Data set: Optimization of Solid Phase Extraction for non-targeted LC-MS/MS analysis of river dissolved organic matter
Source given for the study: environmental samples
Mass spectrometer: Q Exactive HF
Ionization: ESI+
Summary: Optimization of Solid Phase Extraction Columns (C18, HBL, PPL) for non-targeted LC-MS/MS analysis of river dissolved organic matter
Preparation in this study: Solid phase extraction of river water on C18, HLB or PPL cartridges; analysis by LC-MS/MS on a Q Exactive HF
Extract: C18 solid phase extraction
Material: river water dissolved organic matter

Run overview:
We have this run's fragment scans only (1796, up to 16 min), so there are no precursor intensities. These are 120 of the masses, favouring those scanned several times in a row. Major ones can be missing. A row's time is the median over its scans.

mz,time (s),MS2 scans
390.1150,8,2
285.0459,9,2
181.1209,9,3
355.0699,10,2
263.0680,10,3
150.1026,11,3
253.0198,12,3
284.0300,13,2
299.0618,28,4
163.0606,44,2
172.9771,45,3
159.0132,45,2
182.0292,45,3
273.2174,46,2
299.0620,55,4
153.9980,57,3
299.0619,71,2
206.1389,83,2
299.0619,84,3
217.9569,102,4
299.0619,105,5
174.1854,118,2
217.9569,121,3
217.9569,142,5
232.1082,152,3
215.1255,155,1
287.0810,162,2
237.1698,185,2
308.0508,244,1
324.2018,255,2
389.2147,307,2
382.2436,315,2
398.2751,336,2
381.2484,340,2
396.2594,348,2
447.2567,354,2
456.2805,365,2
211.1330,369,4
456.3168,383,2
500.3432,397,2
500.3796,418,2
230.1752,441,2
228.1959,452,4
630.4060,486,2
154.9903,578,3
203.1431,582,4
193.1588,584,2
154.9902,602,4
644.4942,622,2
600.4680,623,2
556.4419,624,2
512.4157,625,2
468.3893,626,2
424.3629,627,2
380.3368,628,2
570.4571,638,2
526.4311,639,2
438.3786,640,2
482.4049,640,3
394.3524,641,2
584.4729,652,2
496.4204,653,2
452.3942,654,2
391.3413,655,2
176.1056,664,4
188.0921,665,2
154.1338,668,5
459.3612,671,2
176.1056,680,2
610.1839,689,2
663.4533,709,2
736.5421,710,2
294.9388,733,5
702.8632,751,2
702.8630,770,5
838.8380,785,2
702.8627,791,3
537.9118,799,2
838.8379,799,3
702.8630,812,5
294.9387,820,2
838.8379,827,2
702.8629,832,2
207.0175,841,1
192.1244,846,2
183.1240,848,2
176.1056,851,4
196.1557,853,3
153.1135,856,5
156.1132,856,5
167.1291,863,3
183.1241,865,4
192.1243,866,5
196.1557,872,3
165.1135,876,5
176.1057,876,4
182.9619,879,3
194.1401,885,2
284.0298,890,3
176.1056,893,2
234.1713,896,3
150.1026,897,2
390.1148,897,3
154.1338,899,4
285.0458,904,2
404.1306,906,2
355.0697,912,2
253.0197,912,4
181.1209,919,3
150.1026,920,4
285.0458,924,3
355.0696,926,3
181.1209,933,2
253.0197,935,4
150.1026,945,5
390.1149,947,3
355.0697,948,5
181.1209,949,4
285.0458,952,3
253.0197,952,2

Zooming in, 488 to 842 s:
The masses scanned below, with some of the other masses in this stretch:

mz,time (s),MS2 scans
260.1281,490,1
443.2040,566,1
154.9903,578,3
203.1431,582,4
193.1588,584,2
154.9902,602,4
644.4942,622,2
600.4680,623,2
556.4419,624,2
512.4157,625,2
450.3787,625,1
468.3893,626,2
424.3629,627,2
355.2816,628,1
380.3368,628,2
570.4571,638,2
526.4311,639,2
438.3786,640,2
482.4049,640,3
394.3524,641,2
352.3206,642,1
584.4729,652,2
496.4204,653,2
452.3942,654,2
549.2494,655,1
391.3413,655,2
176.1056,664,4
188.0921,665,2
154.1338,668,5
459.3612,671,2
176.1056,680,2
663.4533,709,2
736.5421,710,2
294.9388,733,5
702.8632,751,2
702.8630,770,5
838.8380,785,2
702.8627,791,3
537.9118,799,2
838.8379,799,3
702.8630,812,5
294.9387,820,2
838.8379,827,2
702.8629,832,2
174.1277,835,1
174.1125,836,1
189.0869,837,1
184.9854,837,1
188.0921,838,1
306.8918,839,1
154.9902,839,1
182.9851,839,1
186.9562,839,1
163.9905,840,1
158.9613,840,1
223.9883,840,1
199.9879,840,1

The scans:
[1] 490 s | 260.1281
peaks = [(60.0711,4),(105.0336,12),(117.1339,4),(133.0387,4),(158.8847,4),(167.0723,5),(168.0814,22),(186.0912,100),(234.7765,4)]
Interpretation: Likely formula C15H17NO3 ([M+H]+, ion C15H18NO3+).
Annotated peaks:
105.0336: C7H5O+ (C8H13NO2 lost)
168.0814: C12H10N+ (C3H8O3 lost)
186.0912: C12H12NO+ (C3H6O2 lost)

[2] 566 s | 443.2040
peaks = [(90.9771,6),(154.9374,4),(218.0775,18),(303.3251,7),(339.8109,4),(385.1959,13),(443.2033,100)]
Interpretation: Tentative composition C23H32NaO7+. This ion alone may not settle the call.

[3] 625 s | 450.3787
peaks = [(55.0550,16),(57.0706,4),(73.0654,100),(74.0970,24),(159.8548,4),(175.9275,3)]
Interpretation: Tentative composition C24H52NO6+. This scan alone may not settle the call.
Annotated peaks:
55.0550: C4H7+
73.0654: C4H9O+

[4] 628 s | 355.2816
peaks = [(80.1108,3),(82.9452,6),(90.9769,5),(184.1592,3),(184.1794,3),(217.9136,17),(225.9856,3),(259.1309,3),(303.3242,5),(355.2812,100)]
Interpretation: Ion formula C19H40NaO4+; adduct and structure open. This ion alone may not settle the call.

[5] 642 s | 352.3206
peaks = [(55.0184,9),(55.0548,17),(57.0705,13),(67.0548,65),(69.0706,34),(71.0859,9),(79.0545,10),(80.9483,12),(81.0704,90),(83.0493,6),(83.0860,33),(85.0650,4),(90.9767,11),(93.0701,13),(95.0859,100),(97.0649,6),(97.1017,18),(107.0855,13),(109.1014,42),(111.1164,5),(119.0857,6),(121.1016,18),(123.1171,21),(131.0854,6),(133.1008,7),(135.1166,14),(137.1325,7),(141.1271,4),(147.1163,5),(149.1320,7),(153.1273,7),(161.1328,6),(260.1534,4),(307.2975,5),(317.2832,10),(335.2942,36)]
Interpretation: Likely formula C22H38O2 ([M+NH4]+, ion C22H42NO2+). Class: Fatty Acyls.
Annotated peaks:
55.0184: C3H3O+
55.0548: C4H7+
57.0705: C4H9+
67.0548: C5H7+
69.0706: C5H9+
71.0859: C5H11+
79.0545: C6H7+
81.0704: C6H9+
83.0493: C5H7O+
83.0860: C6H11+
85.0650: C5H9O+
93.0701: C7H9+
95.0859: C7H11+
97.0649: C6H9O+
97.1017: C7H13+
107.0855: C8H11+
109.1014: C8H13+
111.1164: C8H15+
119.0857: C9H11+
121.1016: C9H13+
123.1171: C9H15+
131.0854: C10H11+
133.1008: C10H13+
135.1166: C10H15+
137.1325: C10H17+
147.1163: C11H15+
149.1320: C11H17+
153.1273: C10H17O+ (C12H25NO lost)
161.1328: C12H17+
317.2832: C22H37O+ (H2O + NH3 lost)
335.2942: C22H39O2+ (NH3 lost)

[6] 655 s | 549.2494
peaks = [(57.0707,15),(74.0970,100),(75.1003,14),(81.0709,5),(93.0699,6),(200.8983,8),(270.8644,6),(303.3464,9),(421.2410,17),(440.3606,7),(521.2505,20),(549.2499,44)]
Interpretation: Fragments with one fitting formula: 93.0699 C7H9+, 74.0970 C4H12N+. Ranked ion formulas (unconfirmed): C33H33N4O4+, score 0.09.

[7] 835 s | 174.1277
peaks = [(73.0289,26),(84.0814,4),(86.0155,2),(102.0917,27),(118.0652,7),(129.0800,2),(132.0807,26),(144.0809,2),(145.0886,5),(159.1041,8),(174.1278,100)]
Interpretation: [M+H]+ of C12H15N, probably 2,2,4-Trimethyl-1,2-dihydroquinoline, CC1=CC(C)(C)Nc2ccccc21.

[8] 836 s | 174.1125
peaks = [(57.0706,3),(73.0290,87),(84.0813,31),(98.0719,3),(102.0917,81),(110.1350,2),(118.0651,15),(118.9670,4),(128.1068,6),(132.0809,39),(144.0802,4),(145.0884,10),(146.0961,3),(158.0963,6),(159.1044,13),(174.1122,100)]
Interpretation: Tentative composition C8H16NO3+.
Annotated peaks:
73.0290: C3H5O2+ (C5H11NO lost)
84.0813: C5H10N+ (C3H6O3 lost)
102.0917: C5H12NO+ (C3H4O2 lost)
128.1068: C7H14NO+ (CH2O2 lost)
174.1122: C8H16NO3+ (precursor)

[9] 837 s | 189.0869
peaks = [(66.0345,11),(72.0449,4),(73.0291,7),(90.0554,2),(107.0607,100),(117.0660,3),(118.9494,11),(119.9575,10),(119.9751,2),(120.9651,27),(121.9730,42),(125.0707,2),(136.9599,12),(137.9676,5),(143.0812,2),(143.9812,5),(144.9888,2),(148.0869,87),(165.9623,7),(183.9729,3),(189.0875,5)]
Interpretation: Ion formula C7H13N2O4+; adduct and structure open. This scan alone may not settle the call.

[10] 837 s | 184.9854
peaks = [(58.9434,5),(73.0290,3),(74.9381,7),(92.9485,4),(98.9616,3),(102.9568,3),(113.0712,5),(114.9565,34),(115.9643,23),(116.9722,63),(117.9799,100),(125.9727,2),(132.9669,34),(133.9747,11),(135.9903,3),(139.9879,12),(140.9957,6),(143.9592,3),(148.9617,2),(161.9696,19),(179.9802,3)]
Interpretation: Likely inorganic or metal-containing ion.

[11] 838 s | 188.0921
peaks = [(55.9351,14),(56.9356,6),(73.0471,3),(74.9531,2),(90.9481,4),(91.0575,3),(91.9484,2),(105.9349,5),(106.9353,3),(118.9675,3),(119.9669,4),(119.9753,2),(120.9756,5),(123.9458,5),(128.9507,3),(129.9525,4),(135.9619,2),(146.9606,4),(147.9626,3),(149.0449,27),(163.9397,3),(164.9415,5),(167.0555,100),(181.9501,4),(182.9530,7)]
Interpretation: Likely siloxane background ion.

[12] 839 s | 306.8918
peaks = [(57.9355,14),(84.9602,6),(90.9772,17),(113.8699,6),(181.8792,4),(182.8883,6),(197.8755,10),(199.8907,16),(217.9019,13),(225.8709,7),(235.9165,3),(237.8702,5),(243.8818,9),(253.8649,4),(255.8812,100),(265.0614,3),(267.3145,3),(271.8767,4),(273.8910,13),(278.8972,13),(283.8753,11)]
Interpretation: Likely inorganic or metal-containing ion.

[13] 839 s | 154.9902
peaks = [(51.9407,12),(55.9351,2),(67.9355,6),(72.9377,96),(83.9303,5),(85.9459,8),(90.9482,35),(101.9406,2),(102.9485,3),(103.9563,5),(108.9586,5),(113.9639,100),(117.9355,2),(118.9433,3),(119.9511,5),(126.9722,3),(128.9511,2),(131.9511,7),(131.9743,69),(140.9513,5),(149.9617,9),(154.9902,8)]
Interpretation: Likely inorganic or metal-containing ion.

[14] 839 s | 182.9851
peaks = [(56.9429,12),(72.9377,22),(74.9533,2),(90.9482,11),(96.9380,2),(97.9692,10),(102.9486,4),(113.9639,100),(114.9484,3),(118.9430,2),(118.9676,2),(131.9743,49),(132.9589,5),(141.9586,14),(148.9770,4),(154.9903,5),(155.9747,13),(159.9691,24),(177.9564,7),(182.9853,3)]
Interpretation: Likely inorganic or metal-containing ion.

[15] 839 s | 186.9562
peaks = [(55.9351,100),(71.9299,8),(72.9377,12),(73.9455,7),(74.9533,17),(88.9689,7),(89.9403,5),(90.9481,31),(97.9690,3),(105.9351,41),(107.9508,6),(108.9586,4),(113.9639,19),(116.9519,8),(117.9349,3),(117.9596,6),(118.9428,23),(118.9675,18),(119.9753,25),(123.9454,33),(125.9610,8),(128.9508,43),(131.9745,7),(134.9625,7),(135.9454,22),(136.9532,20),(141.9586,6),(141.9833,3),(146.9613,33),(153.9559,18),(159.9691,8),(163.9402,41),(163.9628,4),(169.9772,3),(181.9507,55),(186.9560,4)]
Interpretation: Likely inorganic or metal-containing ion.

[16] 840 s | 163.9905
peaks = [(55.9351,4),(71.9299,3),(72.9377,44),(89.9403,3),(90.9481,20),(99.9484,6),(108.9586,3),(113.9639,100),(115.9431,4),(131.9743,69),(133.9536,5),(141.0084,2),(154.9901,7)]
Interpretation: Likely inorganic or metal-containing ion.

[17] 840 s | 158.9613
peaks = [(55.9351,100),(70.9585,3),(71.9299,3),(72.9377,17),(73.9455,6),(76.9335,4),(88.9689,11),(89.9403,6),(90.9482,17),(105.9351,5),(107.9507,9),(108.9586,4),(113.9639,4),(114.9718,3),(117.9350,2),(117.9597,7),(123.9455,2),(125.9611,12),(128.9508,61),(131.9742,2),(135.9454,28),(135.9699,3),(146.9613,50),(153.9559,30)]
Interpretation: Likely salt cluster ion.

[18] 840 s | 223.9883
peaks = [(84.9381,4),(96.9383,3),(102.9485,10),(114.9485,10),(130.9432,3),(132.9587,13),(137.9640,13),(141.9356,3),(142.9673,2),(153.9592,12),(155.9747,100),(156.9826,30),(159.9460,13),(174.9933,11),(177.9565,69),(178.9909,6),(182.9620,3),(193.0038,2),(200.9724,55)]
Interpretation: Likely inorganic or metal-containing ion.

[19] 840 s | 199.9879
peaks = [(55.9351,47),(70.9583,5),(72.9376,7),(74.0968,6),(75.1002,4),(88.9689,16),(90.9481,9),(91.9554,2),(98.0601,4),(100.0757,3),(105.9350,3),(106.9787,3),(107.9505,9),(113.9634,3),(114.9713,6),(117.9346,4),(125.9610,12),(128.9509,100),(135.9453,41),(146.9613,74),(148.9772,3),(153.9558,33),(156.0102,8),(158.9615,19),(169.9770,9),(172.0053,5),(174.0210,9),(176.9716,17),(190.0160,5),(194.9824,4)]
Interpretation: Likely inorganic or metal-containing ion.

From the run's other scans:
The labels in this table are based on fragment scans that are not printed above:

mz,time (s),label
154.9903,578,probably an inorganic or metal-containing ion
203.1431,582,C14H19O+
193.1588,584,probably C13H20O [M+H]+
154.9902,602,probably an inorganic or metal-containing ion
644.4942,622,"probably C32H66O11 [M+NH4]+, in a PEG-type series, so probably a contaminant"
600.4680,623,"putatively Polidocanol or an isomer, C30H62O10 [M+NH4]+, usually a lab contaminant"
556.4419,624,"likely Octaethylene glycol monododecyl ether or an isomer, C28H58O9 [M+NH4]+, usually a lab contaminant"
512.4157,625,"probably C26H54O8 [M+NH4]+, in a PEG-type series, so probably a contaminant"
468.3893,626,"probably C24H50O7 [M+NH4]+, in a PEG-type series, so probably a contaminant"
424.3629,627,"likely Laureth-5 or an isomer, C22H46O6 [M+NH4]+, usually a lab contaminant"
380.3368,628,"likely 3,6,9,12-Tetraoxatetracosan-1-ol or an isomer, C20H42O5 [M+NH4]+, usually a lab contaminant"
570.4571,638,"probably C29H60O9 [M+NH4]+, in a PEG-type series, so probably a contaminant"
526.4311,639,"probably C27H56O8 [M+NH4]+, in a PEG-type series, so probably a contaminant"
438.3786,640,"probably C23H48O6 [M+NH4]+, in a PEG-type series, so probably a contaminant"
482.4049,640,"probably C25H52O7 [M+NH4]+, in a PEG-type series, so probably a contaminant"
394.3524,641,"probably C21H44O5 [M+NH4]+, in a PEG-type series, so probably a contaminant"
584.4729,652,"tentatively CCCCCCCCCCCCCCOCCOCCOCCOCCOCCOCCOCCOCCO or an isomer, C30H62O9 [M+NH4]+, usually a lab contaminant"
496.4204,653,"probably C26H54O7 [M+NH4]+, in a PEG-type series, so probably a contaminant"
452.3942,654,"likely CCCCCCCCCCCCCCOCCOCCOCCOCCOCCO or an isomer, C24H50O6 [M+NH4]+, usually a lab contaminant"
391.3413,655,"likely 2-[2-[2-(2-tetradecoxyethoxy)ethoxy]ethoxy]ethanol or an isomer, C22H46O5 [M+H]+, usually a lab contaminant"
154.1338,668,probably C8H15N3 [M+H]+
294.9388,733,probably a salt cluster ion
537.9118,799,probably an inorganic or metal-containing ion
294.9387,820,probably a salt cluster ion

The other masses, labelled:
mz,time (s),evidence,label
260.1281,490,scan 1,probably C15H17NO3 [M+H]+
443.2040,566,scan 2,tentatively C23H32NaO7+
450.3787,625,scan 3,tentatively C24H52NO6+
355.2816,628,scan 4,probably C19H40NaO4+
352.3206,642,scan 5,probably C22H38O2 [M+NH4]+
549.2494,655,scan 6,no label
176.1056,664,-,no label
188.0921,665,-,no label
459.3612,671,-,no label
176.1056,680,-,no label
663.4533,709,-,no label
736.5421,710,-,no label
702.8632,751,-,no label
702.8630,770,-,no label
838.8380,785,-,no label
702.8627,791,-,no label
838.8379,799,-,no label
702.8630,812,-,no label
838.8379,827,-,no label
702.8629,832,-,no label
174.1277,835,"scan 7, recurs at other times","likely 2,2,4-Trimethyl-1,2-dihydroquinoline, C12H15N [M+H]+, usually a lab contaminant (perhaps background, or a peak's tail)"
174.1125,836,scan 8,tentatively C8H16NO3+
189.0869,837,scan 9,probably C7H13N2O4+
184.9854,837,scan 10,probably an inorganic or metal-containing ion
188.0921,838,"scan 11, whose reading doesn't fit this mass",no label
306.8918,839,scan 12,probably an inorganic or metal-containing ion
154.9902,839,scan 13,probably an inorganic or metal-containing ion
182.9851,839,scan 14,probably an inorganic or metal-containing ion
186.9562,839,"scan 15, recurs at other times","probably an inorganic or metal-containing ion (perhaps background, or a peak's tail)"
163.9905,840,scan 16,probably an inorganic or metal-containing ion
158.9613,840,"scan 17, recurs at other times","probably a salt cluster ion (perhaps background, or a peak's tail)"
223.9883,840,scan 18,probably an inorganic or metal-containing ion
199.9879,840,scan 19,probably an inorganic or metal-containing ion